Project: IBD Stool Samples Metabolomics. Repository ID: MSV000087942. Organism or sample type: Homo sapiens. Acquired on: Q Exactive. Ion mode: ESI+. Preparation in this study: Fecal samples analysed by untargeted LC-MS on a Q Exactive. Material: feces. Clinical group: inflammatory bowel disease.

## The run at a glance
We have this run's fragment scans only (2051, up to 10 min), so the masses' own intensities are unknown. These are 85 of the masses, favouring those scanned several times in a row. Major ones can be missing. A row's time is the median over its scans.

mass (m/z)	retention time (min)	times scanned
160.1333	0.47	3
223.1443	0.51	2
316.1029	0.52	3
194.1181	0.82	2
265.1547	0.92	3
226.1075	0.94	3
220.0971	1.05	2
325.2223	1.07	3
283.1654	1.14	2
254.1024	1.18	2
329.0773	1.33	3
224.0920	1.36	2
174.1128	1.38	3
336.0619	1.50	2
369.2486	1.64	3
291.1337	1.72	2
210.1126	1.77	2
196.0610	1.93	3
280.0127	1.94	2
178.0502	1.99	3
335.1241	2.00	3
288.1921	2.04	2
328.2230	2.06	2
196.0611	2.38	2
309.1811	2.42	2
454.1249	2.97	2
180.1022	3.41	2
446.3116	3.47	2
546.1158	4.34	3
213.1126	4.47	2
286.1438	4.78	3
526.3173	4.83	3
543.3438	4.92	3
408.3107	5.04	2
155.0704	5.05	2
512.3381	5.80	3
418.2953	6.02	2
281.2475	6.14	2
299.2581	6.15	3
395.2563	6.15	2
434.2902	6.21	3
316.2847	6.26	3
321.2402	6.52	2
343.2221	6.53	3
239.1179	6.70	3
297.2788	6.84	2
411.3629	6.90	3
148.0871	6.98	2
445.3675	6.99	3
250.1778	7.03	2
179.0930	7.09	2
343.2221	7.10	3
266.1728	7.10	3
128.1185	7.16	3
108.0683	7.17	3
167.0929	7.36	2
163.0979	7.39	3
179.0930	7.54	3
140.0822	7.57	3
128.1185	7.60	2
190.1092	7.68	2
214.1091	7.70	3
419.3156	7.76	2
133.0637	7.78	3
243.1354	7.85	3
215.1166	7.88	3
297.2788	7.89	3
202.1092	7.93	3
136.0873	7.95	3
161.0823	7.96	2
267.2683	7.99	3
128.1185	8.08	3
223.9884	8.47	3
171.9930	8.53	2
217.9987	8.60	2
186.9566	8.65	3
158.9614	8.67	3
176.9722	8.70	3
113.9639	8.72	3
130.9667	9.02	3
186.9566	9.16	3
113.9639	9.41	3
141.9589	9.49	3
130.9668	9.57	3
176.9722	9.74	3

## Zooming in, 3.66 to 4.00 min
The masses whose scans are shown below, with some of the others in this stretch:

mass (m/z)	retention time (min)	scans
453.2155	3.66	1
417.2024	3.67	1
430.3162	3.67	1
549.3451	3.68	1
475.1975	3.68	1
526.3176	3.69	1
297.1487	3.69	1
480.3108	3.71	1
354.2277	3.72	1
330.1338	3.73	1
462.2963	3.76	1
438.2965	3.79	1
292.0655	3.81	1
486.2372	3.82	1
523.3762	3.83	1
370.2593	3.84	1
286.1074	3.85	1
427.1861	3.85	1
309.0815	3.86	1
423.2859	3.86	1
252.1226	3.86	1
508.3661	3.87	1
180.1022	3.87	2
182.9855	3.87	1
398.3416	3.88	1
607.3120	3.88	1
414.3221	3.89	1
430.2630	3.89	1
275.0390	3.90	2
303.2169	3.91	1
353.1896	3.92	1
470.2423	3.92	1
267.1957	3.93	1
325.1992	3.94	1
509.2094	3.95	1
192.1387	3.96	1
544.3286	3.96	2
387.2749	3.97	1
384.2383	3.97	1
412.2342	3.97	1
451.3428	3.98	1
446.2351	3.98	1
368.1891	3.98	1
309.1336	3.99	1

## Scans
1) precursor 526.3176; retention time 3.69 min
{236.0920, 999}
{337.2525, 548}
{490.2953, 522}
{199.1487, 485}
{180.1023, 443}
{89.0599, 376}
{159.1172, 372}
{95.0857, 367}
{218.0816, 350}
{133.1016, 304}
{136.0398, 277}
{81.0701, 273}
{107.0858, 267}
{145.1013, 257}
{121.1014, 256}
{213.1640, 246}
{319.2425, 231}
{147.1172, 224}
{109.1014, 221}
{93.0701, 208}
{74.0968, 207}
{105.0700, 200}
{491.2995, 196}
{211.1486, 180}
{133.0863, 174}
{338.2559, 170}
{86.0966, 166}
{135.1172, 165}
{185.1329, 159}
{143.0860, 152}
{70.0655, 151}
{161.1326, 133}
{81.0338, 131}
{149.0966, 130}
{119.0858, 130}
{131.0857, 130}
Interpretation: Tentative composition C31H44NO6+. (p = 0.80).
Annotated peaks: 490.2953 = C31H40NO4+; 337.2525 = C24H33O+; 319.2425 = C24H31+; 236.0920 = C12H14NO4+; 218.0816 = C12H12NO3+; 213.1640 = C16H21+; 211.1486 = C16H19+; 199.1487 = C15H19+; 185.1329 = C14H17+; 180.1023 = C10H14NO2+; 161.1326 = C12H17+; 159.1172 = C12H15+; 149.0966 = C10H13O+; 147.1172 = C11H15+; 145.1013 = C11H13+; 143.0860 = C11H11+; 136.0398 = C7H6NO2+; 135.1172 = C10H15+; 133.1016 = C10H13+; 131.0857 = C10H11+; 121.1014 = C9H13+; 119.0858 = C9H11+; 109.1014 = C8H13+; 107.0858 = C8H11+; 105.0700 = C8H9+; 95.0857 = C7H11+; 93.0701 = C7H9+; 86.0966 = C5H12N+; 81.0701 = C6H9+; 81.0338 = C5H5O+; 74.0968 = C4H12N+; 70.0655 = C4H8N+

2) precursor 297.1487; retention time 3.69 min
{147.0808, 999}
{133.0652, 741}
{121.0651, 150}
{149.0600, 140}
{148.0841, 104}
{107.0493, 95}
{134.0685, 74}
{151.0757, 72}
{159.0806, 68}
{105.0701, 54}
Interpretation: The ion is C19H21O3+. (p = 1.00).
Annotated peaks: 159.0806 = C11H11O+; 151.0757 = C9H11O2+; 149.0600 = C9H9O2+; 147.0808 = C10H11O+; 133.0652 = C9H9O+; 121.0651 = C8H9O+; 107.0493 = C7H7O+; 105.0701 = C8H9+

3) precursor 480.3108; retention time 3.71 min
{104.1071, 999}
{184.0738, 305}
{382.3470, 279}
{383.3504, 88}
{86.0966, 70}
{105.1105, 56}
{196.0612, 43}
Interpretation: lysophosphatidylcholine; LPC 15:1; C23H46NO7P; [M+H]+.
Annotated peaks: 196.0612 = C9H10NO4+; 184.0738 = C5H15NO4P+; 104.1071 = C5H14NO+; 86.0966 = C5H12N+

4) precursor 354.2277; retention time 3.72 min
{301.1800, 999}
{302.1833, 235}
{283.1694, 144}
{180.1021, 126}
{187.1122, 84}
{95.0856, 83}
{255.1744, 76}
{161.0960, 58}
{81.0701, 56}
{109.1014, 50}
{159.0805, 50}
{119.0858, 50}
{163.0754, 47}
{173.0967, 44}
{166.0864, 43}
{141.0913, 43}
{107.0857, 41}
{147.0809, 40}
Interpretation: Ion C19H32NO5+, likely [M+NH4]+ of C19H28O5; structure open. (p = 0.96).
Annotated peaks: 301.1800 = C19H25O3+; 283.1694 = C19H23O2+; 255.1744 = C18H23O+; 187.1122 = C13H15O+; 180.1021 = C10H14NO2+; 173.0967 = C12H13O+; 166.0864 = C9H12NO2+; 163.0754 = C10H11O2+; 161.0960 = C11H13O+; 159.0805 = C11H11O+; 147.0809 = C10H11O+; 141.0913 = C8H13O2+; 119.0858 = C9H11+; 109.1014 = C8H13+; 107.0857 = C8H11+; 95.0856 = C7H11+; 81.0701 = C6H9+

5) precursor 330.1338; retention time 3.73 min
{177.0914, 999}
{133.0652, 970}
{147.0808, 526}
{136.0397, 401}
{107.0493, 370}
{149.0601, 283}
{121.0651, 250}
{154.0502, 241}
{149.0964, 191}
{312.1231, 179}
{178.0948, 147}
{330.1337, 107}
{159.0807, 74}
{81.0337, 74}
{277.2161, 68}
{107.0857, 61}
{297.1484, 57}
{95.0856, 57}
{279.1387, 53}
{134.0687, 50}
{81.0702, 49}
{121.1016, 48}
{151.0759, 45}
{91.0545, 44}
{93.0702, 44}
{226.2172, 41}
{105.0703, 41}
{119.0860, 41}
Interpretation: The ion is C18H20NO5+. (p = 0.99).
Annotated peaks: 330.1337 = C18H20NO5+ precursor; 312.1231 = C18H18NO4+; 177.0914 = C11H13O2+; 159.0807 = C11H11O+; 154.0502 = C7H8NO3+; 151.0759 = C9H11O2+; 149.0964 = C10H13O+; 149.0601 = C9H9O2+; 147.0808 = C10H11O+; 136.0397 = C7H6NO2+; 133.0652 = C9H9O+; 121.1016 = C9H13+; 121.0651 = C8H9O+; 119.0860 = C9H11+; 107.0857 = C8H11+; 107.0493 = C7H7O+; 105.0703 = C8H9+; 95.0856 = C7H11+; 93.0702 = C7H9+; 91.0545 = C7H7+; 81.0702 = C6H9+; 81.0337 = C5H5O+

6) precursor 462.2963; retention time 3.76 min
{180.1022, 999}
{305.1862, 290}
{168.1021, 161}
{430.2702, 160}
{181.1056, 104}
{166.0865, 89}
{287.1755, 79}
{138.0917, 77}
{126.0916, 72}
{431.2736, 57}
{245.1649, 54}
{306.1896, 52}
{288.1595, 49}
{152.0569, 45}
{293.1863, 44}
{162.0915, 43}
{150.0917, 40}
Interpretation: Losses from the precursor: CH4O to 430.2702. Formula candidates: C25H40N3O5+ 0.62. The first would be C25H39N3O5 as [M+H]+. If C25H40N3O5+: fragment formulas: 430.2702 C24H36N3O4+, 305.1862 C17H25N2O3+, 293.1863 C16H25N2O3+, 288.1595 C17H22NO3+, 287.1755 C17H23N2O2+, 245.1649 C15H21N2O+, 180.1022 C10H14NO2+, 168.1021 C9H14NO2+, 166.0865 C9H12NO2+, 162.0915 C10H12NO+, 150.0917 C9H12NO+, 138.0917 C8H12NO+, 126.0916 C7H12NO+.

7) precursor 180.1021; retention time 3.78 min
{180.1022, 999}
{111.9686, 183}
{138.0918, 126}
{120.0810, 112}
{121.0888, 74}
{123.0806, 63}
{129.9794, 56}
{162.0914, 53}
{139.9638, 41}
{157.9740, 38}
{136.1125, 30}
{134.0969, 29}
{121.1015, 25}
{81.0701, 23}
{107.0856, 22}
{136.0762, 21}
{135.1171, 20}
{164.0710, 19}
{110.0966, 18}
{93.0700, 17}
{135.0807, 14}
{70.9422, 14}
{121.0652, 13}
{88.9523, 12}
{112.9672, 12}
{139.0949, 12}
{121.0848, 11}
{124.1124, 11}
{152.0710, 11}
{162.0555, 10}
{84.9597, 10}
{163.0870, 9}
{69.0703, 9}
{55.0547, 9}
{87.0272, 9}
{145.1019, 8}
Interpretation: The ion is C10H14NO2+. (p = 1.00).
Annotated peaks: 180.1022 = C10H14NO2+ precursor; 164.0710 = C9H10NO2+; 162.0914 = C10H12NO+; 152.0710 = C8H10NO2+; 138.0918 = C8H12NO+; 136.1125 = C9H14N+; 136.0762 = C8H10NO+; 135.0807 = C9H11O+; 134.0969 = C9H12N+; 124.1124 = C8H14N+; 123.0806 = C8H11O+; 121.1015 = C9H13+; 121.0888 = C8H11N+•; 121.0652 = C8H9O+; 120.0810 = C8H10N+; 110.0966 = C7H12N+; 107.0856 = C8H11+; 93.0700 = C7H9+; 81.0701 = C6H9+; 69.0703 = C5H9+; 55.0547 = C4H7+

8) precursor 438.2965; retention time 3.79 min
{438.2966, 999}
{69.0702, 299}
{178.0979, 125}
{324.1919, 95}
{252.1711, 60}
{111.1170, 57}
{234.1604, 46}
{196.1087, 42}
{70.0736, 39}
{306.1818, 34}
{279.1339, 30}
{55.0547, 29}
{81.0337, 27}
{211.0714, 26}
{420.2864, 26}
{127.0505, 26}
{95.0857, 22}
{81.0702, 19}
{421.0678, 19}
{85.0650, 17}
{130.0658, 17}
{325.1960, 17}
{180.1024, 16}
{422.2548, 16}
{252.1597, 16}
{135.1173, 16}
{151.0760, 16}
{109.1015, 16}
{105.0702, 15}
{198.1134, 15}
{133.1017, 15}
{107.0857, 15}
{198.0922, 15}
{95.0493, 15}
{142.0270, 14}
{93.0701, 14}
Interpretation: Tentative composition C23H40N3O5+. (p = 0.83).
Annotated peaks: 438.2966 = C23H40N3O5+ precursor; 420.2864 = C23H38N3O4+; 324.1919 = C16H26N3O4+; 306.1818 = C16H24N3O3+; 279.1339 = C14H19N2O4+; 252.1711 = C13H22N3O2+; 252.1597 = C14H22NO3+; 234.1604 = C13H20N3O+; 211.0714 = C9H11N2O4+; 198.1134 = C10H16NO3+; 198.0922 = C13H12NO+; 196.1087 = C9H14N3O2+; 178.0979 = C9H12N3O+; 151.0760 = C9H11O2+; 135.1173 = C10H15+; 133.1017 = C10H13+; 130.0658 = C9H8N+; 127.0505 = C5H7N2O2+; 111.1170 = C8H15+; 109.1015 = C8H13+; 107.0857 = C8H11+; 105.0702 = C8H9+; 95.0857 = C7H11+; 95.0493 = C6H7O+; 93.0701 = C7H9+; 85.0650 = C5H9O+; 81.0702 = C6H9+; 81.0337 = C5H5O+; 69.0702 = C5H9+; 55.0547 = C4H7+

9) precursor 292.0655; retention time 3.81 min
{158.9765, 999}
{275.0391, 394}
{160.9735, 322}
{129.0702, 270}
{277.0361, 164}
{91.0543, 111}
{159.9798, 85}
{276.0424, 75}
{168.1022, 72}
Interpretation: The ion is C16H16Cl2N+. (p = 0.99). Class: Tetralins.
Annotated peaks: 275.0391 = C16H13Cl2+; 158.9765 = C7H5Cl2+; 129.0702 = C10H9+; 91.0543 = C7H7+

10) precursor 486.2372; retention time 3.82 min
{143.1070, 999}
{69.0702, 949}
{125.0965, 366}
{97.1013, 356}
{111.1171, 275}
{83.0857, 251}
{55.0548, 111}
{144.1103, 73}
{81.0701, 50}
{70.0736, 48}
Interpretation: Fragments with one fitting formula: 143.1070 C8H15O2+, 125.0965 C8H13O+, 111.1171 C8H15+, 97.1013 C7H13+, 83.0857 C6H11+, 81.0701 C6H9+, 69.0702 C5H9+, 55.0548 C4H7+. Formula candidates: C20H40NO10S+ 0.23.

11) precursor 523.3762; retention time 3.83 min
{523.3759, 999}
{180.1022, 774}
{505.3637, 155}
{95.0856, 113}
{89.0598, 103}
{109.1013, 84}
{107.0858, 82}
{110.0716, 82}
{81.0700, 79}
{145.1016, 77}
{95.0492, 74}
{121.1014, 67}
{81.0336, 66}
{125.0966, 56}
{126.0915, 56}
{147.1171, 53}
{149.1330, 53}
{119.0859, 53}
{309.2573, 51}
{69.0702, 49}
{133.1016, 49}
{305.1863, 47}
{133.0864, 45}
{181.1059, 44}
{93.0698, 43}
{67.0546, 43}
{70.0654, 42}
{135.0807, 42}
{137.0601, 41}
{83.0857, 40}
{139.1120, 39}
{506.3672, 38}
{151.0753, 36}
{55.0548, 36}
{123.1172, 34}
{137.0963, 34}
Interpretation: Fragments with one fitting formula: 149.1330 C11H17+, 147.1171 C11H15+, 145.1016 C11H13+, 139.1120 C9H15O+, 137.0601 C8H9O2+, 135.0807 C9H11O+, 133.1016 C10H13+, 133.0864 C6H13O3+, 126.0915 C7H12NO+, 125.0966 C8H13O+, 121.1014 C9H13+, 119.0859 C9H11+, 110.0716 C5H8N3+, 109.1013 C8H13+, 107.0858 C8H11+, 95.0856 C7H11+, 95.0492 C6H7O+, 93.0698 C7H9+, 89.0598 C4H9O2+, 83.0857 C6H11+, 81.0700 C6H9+, 81.0336 C5H5O+, 70.0654 C4H8N+, 69.0702 C5H9+, 67.0546 C5H7+. Formula candidates: C29H51N2O6+ 0.44; C30H47N6O2+ 0.33.

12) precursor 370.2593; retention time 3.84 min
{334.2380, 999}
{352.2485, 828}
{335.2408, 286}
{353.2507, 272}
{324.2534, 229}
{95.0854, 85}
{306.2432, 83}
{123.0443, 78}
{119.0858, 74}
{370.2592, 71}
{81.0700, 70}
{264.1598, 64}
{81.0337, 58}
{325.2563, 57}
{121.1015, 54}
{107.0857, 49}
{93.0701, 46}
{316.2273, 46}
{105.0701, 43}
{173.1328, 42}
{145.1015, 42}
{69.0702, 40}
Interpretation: The ion is C20H36NO5+. (p = 1.00).
Annotated peaks: 370.2592 = C20H36NO5+ precursor; 352.2485 = C20H34NO4+; 334.2380 = C20H32NO3+; 324.2534 = C19H34NO3+; 316.2273 = C20H30NO2+; 306.2432 = C19H32NO2+; 173.1328 = C13H17+; 145.1015 = C11H13+; 123.0443 = C7H7O2+; 121.1015 = C9H13+; 119.0858 = C9H11+; 107.0857 = C8H11+; 105.0701 = C8H9+; 95.0854 = C7H11+; 93.0701 = C7H9+; 81.0700 = C6H9+; 81.0337 = C5H5O+; 69.0702 = C5H9+

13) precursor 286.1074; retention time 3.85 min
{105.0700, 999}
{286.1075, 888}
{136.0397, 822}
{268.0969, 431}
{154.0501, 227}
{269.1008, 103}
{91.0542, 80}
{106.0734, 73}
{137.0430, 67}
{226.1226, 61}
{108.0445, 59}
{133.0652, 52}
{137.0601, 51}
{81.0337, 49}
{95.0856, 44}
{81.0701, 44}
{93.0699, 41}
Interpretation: Tentatively 2-hydroxy-5-(3-phenylpropanoylamino)benzoic acid, O=C(CCc1ccccc1)Nc1ccc(O)c(C(=O)O)c1 (C16H15NO4, [M+H]+). (p = 0.65). Class: Benzene and substituted derivatives.
Annotated peaks: 286.1075 = C16H16NO4+ precursor; 268.0969 = C16H14NO3+; 154.0501 = C7H8NO3+; 137.0601 = C8H9O2+; 136.0397 = C7H6NO2+; 133.0652 = C9H9O+; 108.0445 = C6H6NO+; 105.0700 = C8H9+; 95.0856 = C7H11+; 93.0699 = C7H9+; 91.0542 = C7H7+; 81.0701 = C6H9+; 81.0337 = C5H5O+
Chance of each structure for C16H15NO4 [M+H]+: 2-hydroxy-5-(3-phenylpropanoylamino)benzoic acid, O=C(CCc1ccccc1)Nc1ccc(O)c(C(=O)O)c1 (65%); something else (35%)

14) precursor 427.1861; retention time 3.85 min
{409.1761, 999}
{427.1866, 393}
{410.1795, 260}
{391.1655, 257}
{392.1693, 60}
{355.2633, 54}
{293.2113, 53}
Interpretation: Ion C23H27N2O6+, likely [M+H]+ of C23H26N2O6; structure open. (p = 0.90).
Annotated peaks: 427.1866 = C23H27N2O6+ precursor; 409.1761 = C23H25N2O5+; 391.1655 = C23H23N2O4+

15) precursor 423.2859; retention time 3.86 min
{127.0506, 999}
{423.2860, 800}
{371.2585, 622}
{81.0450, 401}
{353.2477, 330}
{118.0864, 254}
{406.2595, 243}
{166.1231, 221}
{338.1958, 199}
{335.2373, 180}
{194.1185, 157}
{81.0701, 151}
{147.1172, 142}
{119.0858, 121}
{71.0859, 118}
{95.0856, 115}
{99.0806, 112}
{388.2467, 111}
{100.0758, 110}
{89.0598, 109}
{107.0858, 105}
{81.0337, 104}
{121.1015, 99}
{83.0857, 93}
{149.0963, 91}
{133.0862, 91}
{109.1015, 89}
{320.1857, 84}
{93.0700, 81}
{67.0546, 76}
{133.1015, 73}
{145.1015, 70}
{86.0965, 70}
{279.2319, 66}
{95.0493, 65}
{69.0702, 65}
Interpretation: Losses from the precursor: NH3 to 406.2595. Fragments with one fitting formula: 166.1231 C10H16NO+, 149.0963 C10H13O+, 147.1172 C11H15+, 145.1015 C11H13+, 133.1015 C10H13+, 133.0862 C6H13O3+, 127.0506 C5H7N2O2+, 121.1015 C9H13+, 119.0858 C9H11+, 118.0864 C5H12NO2+, 109.1015 C8H13+, 107.0858 C8H11+, 100.0758 C5H10NO+, 99.0806 C6H11O+, 95.0856 C7H11+, 95.0493 C6H7O+, 93.0700 C7H9+, 89.0598 C4H9O2+, 86.0965 C5H12N+, 83.0857 C6H11+, 81.0701 C6H9+, 81.0450 C4H5N2+, 81.0337 C5H5O+, 71.0859 C5H11+, 69.0702 C5H9+, 67.0546 C5H7+.

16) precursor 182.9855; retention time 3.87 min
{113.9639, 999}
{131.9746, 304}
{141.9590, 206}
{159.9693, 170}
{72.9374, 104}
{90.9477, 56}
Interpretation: Likely inorganic or metal-containing ion. (p = 0.80)

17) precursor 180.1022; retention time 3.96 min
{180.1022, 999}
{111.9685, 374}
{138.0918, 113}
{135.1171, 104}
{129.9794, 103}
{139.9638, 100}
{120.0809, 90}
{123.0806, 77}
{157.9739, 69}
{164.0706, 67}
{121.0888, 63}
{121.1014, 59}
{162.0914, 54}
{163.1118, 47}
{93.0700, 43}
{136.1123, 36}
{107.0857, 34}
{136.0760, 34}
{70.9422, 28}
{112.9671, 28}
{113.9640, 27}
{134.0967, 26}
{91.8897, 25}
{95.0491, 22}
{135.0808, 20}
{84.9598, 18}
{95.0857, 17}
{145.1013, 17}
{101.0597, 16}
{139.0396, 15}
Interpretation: The ion is C10H14NO2+.

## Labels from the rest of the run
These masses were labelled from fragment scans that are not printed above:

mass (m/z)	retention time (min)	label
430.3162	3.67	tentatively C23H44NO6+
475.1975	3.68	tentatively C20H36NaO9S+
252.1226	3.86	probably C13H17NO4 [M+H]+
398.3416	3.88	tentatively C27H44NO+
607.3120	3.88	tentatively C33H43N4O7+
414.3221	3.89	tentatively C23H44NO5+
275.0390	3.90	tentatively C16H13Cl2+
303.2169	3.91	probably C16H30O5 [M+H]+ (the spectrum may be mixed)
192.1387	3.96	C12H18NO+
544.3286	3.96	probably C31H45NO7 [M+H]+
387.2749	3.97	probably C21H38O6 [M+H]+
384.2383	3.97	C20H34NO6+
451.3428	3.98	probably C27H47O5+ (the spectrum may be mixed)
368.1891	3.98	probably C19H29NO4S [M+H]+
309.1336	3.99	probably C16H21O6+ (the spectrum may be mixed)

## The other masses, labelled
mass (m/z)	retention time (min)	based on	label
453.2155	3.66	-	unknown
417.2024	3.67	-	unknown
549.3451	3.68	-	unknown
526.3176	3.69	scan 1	tentatively C31H44NO6+
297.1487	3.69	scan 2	C19H21O3+
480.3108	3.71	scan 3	LPC 15:1, C23H46NO7P [M+H]+
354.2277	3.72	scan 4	probably C19H28O5 [M+NH4]+
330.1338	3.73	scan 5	C18H20NO5+
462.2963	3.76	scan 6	unknown
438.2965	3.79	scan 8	tentatively C23H40N3O5+
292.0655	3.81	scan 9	C16H16Cl2N+
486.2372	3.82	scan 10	unknown
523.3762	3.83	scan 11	unknown
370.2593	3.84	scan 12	C20H36NO5+
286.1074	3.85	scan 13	tentatively 2-hydroxy-5-(3-phenylpropanoylamino)benzoic acid, C16H15NO4 [M+H]+
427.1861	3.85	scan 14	probably C23H26N2O6 [M+H]+
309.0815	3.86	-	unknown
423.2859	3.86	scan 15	unknown
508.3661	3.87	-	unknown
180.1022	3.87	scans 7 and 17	C10H14NO2+
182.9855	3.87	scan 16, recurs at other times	probably an inorganic or metal-containing ion (perhaps background, or a peak's tail)
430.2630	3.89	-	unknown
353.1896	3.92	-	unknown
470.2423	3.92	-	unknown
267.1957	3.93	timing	probably [M+H-2H2O]+ of the molecule that gives 303.2169 (C16H30O5)
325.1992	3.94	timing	probably [M+Na]+ of the molecule that gives 303.2169 (C16H30O5)
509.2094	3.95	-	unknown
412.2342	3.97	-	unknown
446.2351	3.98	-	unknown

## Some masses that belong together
- At 3.91 min, 3 masses probably come from one molecule, C16H30O5: 303.2169 [M+H]+, 325.1992 [M+Na]+ and 267.1957 [M+H-2H2O]+.